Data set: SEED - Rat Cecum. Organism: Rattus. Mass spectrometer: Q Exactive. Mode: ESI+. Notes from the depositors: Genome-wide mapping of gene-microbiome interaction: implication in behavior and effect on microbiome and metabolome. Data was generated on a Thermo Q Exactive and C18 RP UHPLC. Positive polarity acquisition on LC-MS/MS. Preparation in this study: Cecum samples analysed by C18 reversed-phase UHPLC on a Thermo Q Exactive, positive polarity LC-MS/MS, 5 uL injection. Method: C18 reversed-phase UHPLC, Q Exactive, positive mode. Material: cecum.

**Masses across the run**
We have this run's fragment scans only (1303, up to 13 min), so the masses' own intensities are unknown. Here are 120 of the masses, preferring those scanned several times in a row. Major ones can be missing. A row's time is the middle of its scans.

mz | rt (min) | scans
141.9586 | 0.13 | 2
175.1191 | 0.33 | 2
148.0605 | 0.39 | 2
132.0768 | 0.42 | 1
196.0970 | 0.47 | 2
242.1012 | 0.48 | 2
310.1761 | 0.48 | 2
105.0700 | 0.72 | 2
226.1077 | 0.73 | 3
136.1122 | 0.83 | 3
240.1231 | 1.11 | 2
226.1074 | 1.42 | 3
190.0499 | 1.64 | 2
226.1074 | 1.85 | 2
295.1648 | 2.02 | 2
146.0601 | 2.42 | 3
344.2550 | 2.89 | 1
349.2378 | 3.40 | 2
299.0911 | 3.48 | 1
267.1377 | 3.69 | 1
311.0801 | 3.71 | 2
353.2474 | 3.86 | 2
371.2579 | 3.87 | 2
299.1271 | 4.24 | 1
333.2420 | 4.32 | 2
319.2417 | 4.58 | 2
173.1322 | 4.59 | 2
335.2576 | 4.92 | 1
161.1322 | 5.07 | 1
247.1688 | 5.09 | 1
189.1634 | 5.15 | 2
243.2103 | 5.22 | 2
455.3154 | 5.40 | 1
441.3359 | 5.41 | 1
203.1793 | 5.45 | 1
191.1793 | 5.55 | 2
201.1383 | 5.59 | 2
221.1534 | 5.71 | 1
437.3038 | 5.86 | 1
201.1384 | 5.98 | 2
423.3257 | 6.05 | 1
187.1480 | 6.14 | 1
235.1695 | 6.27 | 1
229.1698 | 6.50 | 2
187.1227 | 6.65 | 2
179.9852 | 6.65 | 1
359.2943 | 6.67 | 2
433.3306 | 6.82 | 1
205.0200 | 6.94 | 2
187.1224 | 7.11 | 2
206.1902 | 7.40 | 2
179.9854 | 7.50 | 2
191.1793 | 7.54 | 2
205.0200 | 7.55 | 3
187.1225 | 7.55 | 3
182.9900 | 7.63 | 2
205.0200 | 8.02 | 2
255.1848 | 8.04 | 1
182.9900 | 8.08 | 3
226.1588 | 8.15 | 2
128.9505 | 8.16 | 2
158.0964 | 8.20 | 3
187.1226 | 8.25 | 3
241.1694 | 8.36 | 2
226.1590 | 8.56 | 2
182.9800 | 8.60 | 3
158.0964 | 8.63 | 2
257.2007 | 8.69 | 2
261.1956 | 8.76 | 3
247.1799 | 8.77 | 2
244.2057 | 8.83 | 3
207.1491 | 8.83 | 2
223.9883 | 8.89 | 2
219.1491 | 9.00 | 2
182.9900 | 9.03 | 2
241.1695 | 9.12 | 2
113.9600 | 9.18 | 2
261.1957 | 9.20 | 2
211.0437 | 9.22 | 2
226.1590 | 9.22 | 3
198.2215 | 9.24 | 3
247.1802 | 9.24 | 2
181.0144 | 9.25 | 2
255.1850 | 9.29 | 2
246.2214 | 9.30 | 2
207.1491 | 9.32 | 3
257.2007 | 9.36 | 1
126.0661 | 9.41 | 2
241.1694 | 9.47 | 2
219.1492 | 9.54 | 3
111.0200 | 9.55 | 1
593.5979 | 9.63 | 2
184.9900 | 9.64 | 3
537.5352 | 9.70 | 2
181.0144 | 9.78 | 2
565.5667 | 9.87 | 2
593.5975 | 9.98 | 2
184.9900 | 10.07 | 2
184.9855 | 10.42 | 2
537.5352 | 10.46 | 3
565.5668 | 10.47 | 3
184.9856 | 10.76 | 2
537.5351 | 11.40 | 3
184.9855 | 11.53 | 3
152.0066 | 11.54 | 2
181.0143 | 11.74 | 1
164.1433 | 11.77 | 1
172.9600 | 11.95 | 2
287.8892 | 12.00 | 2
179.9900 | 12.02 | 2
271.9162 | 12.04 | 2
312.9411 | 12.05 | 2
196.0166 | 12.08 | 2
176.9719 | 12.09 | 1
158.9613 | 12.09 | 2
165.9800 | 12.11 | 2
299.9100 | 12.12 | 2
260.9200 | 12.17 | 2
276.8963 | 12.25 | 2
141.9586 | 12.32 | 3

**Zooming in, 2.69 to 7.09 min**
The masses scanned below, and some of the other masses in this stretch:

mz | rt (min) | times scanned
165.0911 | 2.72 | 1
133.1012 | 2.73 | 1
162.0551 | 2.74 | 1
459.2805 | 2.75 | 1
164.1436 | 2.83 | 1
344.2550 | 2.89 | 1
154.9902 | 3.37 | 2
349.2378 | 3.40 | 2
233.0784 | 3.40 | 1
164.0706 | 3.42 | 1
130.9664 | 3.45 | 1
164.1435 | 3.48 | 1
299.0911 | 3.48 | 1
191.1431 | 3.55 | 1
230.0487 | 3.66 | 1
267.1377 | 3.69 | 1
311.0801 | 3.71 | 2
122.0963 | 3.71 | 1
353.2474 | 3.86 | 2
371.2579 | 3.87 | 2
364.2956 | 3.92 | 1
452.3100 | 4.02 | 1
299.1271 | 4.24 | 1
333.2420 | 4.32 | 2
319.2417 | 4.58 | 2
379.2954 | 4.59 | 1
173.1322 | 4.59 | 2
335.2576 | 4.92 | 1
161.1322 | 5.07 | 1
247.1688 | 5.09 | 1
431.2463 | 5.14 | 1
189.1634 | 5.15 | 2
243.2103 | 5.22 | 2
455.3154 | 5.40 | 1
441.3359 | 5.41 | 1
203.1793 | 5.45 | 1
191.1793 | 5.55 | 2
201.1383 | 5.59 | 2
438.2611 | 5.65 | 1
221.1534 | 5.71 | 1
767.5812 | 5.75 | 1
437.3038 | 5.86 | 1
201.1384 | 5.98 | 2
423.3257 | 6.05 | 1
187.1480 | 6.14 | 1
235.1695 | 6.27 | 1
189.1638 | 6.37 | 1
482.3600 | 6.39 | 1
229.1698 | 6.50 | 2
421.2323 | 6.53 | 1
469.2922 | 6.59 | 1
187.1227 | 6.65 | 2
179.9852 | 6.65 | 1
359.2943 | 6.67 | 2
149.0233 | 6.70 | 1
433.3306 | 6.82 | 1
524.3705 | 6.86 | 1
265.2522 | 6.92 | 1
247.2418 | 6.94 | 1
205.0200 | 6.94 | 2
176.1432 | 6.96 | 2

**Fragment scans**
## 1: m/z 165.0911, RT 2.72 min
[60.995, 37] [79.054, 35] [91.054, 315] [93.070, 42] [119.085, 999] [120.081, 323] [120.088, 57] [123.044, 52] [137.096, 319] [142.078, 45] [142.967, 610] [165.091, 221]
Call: Losses from the precursor: CO to 137.096, CH2O2 to 119.085. Small ions: 137.096 C9H13O+, 123.044 C7H7O2+, 120.081 C8H10N+, 119.085 C9H11+, 91.054 C7H7+. No confident formula. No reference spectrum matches.

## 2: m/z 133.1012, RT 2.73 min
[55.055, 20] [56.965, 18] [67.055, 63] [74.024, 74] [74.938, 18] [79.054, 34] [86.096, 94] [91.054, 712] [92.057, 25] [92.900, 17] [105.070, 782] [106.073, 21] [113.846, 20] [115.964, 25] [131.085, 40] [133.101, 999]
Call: Losses from the precursor: C2H4 to 105.070, C3H6 to 91.054. Small ions: 131.085 C10H11+, 105.070 C8H9+, 91.054 C7H7+, 67.055 C5H7+. No confident formula. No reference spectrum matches.

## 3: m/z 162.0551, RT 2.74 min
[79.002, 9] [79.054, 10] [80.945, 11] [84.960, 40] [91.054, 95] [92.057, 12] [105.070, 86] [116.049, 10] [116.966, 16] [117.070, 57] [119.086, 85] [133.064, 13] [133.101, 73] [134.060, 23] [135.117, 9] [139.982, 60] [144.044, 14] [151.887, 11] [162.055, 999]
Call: Ion C9H8NO2+, likely [M+H]+ of C9H7NO2; structure open.

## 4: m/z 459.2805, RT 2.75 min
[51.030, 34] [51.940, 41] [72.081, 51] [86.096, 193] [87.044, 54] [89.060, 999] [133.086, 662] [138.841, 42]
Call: Small ions: 133.086 C6H13O3+, 89.060 C4H9O2+, 87.044 C4H7O2+, 86.096 C5H12N+, 72.081 C4H10N+. Tentative formulas, best first: C21H39N4O7+ 0.19. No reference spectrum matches.

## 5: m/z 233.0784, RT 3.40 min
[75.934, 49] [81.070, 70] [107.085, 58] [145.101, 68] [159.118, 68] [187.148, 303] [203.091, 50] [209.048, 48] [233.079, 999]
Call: Tentative composition C11H14NaO4+. This ion alone may not settle the call.

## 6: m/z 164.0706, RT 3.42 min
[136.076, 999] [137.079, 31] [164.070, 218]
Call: The ion is C9H10NO2+. This scan alone may not settle the call. Confidence 0.97.
Assigned peaks:
136.076 C8H10NO+ loss of CO
164.070 C9H10NO2+ precursor

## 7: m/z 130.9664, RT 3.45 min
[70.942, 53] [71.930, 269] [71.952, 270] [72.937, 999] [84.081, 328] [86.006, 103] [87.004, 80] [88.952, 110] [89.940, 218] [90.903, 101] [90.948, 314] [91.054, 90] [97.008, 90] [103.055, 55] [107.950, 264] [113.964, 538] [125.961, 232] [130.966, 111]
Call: Reads as inorganic or metal-containing ion. Confidence 0.80.

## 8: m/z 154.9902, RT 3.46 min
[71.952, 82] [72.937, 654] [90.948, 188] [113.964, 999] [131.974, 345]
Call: Reads as inorganic or metal-containing ion. Confidence 0.80.

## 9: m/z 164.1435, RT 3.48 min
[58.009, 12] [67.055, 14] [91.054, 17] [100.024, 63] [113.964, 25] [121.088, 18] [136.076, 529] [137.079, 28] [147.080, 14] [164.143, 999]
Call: The ion is C11H18N+.

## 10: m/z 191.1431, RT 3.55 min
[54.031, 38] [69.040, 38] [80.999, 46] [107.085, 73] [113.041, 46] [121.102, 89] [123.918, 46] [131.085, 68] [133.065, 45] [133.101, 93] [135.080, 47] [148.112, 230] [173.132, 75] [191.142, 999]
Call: The ion is C13H19O+. Confidence 0.92.
Assigned peaks:
107.085 C8H11+ loss of C5H8O
121.102 C9H13+ loss of C4H6O
131.085 C10H11+ loss of C3H8O
133.065 C9H9O+ loss of C4H10
133.101 C10H13+ loss of C3H6O
135.080 C9H11O+ loss of C4H8
173.132 C13H17+ loss of H2O
191.142 C13H19O+ precursor
Candidates for C13H18O [M+H]+, with the chance of each:
Damascenone, CC=CC(=O)C1=C(C)C=CCC1(C)C, p=20%
4a,6,6-trimethyl-4,5-dihydro-3H-naphthalen-2-one, CC1(C)C=CC2=CC(=O)CCC2(C)C1, p=8%
C=C(C)CC1(C)C(=O)C2C3CCC1C32, p=7%
none of these, p=65%

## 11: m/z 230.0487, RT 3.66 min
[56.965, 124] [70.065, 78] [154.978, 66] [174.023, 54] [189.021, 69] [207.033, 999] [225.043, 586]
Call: Reads as siloxane background ion. Confidence 0.95.

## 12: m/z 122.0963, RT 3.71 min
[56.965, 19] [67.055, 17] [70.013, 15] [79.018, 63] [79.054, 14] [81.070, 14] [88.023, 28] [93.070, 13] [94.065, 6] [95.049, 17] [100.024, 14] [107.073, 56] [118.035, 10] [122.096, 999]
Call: Ion C8H12N+, likely [M+H]+ of C8H11N; structure open.

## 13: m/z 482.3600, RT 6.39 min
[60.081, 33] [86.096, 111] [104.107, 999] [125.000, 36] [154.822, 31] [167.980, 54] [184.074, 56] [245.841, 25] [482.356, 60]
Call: [M+H]+ of LPC O-16:0, C24H52NO6P; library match, given at the level the spectrum supports. Compound class: ether lysophosphatidylcholine.
Assigned peaks:
60.081 C3H10N+
86.096 C5H12N+
104.107 C5H14NO+
125.000 C2H6O4P+
184.074 C5H15NO4P+
482.356 C24H53NO6P+ precursor

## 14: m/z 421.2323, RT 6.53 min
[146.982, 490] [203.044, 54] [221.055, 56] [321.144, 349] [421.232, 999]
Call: Ion C18H39NaO7P+, likely [M+Na]+ of C18H39O7P; structure open. Confidence 1.00. Likely class: Organic phosphoric acids and derivatives.
Assigned peaks:
146.982 C2H5NaO4P+
203.044 C6H13NaO4P+
221.055 C6H15NaO5P+
321.144 C12H27NaO6P+
421.232 C18H39NaO7P+ precursor
Candidates for C18H39O7P [M+Na]+, with the chance of each:
Tri(butoxyethyl)phosphate, CCCCOCCOP(=O)(OCCOCCCC)OCCOCCCC, p=17%
none of these, p=83%

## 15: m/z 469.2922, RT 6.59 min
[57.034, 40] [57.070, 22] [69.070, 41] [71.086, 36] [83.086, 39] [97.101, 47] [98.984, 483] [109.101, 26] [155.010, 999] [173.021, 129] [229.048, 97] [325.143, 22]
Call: Lipid LPG O-16:1 (C22H45O8P, [M+H]+); chains and positions are not fixed. Confidence 0.92.
Assigned peaks:
69.070 C5H9+
97.101 C7H13+
98.984 H4O4P+
155.010 C3H8O5P+
173.021 C3H10O6P+
229.048 C6H14O7P+

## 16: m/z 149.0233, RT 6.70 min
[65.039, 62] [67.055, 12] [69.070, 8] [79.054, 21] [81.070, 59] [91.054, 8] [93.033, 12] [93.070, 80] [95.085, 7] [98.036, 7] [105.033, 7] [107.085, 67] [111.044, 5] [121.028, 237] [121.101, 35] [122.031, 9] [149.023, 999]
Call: The ion is C8H5O3+. Confidence 1.00.
Assigned peaks:
65.039 C5H5+ loss of C3O3
93.033 C6H5O+ loss of C2O2
121.028 C7H5O2+ loss of CO
149.023 C8H5O3+ precursor

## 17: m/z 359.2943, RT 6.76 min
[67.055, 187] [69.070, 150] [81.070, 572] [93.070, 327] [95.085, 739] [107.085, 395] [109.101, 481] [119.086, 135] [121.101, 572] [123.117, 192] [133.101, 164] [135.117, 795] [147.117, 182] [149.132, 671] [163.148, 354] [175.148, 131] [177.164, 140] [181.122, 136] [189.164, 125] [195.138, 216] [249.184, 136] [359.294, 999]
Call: Lithocholic acid, C24H40O3, [M+H-H2O]+, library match (level 2). SMILES CC(CCC(=O)O)C1CCC2C3CCC4CC(O)CCC4(C)C3CCC12C. Belongs to Steroids and steroid derivatives.
Assigned peaks:
67.055 C5H7+
69.070 C5H9+
81.070 C6H9+
93.070 C7H9+
95.085 C7H11+
107.085 C8H11+
109.101 C8H13+
119.086 C9H11+
121.101 C9H13+
123.117 C9H15+
133.101 C10H13+
135.117 C10H15+
147.117 C11H15+
149.132 C11H17+
163.148 C12H19+
175.148 C13H19+
177.164 C13H21+
181.122 C11H17O2+
189.164 C14H21+
195.138 C12H19O2+
249.184 C16H25O2+
359.294 C24H39O2+ precursor

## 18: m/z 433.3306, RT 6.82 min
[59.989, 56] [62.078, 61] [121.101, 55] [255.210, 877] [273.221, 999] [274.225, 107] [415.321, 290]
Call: The ion is C27H45O4+. Confidence 1.00.
Assigned peaks:
121.101 C9H13+
255.210 C19H27+
273.221 C19H29O+
415.321 C27H43O3+ loss of H2O

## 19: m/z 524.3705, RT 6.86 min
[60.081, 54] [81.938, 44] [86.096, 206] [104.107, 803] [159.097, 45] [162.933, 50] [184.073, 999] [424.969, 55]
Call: Fragments are those of a lysophosphatidylcholine. Mass fits LPC 18:0, C26H54NO7P, as [M+H]+.
Assigned peaks:
60.081 C3H10N+
86.096 C5H12N+
104.107 C5H14NO+
184.073 C5H15NO4P+

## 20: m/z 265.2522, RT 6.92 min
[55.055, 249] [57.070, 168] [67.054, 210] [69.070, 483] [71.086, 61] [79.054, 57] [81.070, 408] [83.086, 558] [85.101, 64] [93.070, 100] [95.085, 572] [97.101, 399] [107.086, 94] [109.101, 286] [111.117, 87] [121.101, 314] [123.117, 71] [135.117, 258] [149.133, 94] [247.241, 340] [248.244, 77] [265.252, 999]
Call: C18H34O2, seen as [M+H-H2O]+: FA 18:1. (fatty acid).
Assigned peaks:
55.055 C4H7+
57.070 C4H9+
67.054 C5H7+
69.070 C5H9+
71.086 C5H11+
79.054 C6H7+
81.070 C6H9+
83.086 C6H11+
85.101 C6H13+
93.070 C7H9+
95.085 C7H11+
97.101 C7H13+
107.086 C8H11+
109.101 C8H13+
111.117 C8H15+
121.101 C9H13+
123.117 C9H15+
135.117 C10H15+
149.133 C11H17+
247.241 C18H31+ loss of H2O
265.252 C18H33O+ precursor

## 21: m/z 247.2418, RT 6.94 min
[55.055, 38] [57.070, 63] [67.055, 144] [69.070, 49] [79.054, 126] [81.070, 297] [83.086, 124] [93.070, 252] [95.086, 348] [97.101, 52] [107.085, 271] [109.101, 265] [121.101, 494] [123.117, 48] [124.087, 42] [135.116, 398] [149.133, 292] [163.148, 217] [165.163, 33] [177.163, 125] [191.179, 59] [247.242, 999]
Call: Comes out with scan 20, and the two masses fit one molecule, C18H34O2, as [M+H-H2O]+ there and [M+H-2H2O]+ here. So this ion is probably C18H31+.
Assigned peaks:
55.055 C4H7+
57.070 C4H9+
67.055 C5H7+
69.070 C5H9+
79.054 C6H7+
81.070 C6H9+
83.086 C6H11+
93.070 C7H9+
95.086 C7H11+
97.101 C7H13+
107.085 C8H11+
109.101 C8H13+
121.101 C9H13+
123.117 C9H15+
135.116 C10H15+
149.133 C11H17+ loss of C7H14
163.148 C12H19+ loss of C6H12
165.163 C12H21+ loss of C6H10
177.163 C13H21+ loss of C5H10
191.179 C14H23+ loss of C4H8
247.242 C18H31+ precursor

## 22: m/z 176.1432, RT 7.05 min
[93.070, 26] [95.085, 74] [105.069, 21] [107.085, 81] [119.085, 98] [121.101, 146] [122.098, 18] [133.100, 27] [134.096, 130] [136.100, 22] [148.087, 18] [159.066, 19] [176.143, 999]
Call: The ion is C12H18N+. Confidence 0.99.
Assigned peaks:
93.070 C7H9+ loss of C5H9N
95.085 C7H11+ loss of C5H7N
105.069 C8H9+ loss of C4H9N
107.085 C8H11+ loss of C4H7N
119.085 C9H11+ loss of C3H7N
121.101 C9H13+ loss of C3H5N
133.100 C10H13+ loss of C2H5N
134.096 C9H12N+ loss of C3H6
176.143 C12H18N+ precursor

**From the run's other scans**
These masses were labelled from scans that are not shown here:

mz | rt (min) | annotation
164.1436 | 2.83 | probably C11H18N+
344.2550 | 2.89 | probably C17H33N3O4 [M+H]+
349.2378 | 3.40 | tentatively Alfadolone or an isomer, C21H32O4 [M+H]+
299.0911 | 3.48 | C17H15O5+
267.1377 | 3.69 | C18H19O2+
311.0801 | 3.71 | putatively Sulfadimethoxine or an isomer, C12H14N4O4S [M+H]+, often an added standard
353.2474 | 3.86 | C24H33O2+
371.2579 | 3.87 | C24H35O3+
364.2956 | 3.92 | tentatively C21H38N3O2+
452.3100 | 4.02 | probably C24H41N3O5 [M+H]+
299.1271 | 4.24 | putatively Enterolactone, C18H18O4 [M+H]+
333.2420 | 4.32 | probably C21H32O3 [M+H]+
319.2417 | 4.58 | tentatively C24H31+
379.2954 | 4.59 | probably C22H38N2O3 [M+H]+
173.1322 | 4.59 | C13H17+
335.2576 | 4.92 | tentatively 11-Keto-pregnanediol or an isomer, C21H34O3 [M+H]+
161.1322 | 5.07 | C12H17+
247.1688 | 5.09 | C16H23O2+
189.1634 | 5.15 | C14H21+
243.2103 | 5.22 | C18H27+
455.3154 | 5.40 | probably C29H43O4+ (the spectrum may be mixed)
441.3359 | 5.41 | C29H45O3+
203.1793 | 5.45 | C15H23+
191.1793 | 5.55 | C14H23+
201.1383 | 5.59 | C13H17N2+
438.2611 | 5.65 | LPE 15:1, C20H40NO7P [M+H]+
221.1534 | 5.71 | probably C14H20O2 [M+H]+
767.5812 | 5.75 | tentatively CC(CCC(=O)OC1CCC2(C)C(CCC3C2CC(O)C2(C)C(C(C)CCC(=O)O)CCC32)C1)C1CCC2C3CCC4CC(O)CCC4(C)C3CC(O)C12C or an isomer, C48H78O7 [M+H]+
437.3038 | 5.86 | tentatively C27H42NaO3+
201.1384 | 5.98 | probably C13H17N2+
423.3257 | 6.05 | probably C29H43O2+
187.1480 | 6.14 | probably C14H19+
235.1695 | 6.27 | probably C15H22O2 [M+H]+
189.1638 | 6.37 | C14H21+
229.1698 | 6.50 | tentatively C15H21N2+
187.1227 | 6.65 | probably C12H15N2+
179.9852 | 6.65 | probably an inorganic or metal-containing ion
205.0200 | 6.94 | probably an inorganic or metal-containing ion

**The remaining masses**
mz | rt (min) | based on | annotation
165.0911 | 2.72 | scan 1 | no label
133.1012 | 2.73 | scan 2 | no label
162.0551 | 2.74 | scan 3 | probably C9H7NO2 [M+H]+
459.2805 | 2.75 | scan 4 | no label
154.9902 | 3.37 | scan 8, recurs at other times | probably an inorganic or metal-containing ion (perhaps background, or a peak's tail)
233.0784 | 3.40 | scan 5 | tentatively C11H14NaO4+
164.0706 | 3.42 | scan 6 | probably C9H10NO2+
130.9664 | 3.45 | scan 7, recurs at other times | probably an inorganic or metal-containing ion (perhaps background, or a peak's tail)
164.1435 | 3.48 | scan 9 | probably C11H18N+
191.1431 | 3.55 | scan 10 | C13H19O+
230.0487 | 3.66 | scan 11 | probably a siloxane background ion
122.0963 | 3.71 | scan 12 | probably C8H11N [M+H]+
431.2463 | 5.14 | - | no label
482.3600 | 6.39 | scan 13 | putatively LPC O-16:0, C24H52NO6P [M+H]+
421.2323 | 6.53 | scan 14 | probably C18H39O7P [M+Na]+
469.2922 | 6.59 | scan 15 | LPG O-16:1, C22H45O8P [M+H]+
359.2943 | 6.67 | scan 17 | putatively Lithocholic acid, C24H40O3 [M+H-H2O]+
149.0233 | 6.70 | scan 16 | C8H5O3+
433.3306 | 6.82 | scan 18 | C27H45O4+
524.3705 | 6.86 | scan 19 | LPC 18:0, C26H54NO7P [M+H]+
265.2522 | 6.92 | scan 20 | putatively FA 18:1, C18H34O2 [M+H-H2O]+
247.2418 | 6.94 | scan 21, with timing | probably [M+H-2H2O]+ of the molecule that gives 265.2522 (putatively FA 18:1)
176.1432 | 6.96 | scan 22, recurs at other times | C12H18N+ (perhaps background, or a peak's tail)

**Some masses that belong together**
- At 6.92 min, 2 masses probably come from one molecule, putatively FA 18:1 (C18H34O2): 265.2522 [M+H-H2O]+ and 247.2418 [M+H-2H2O]+.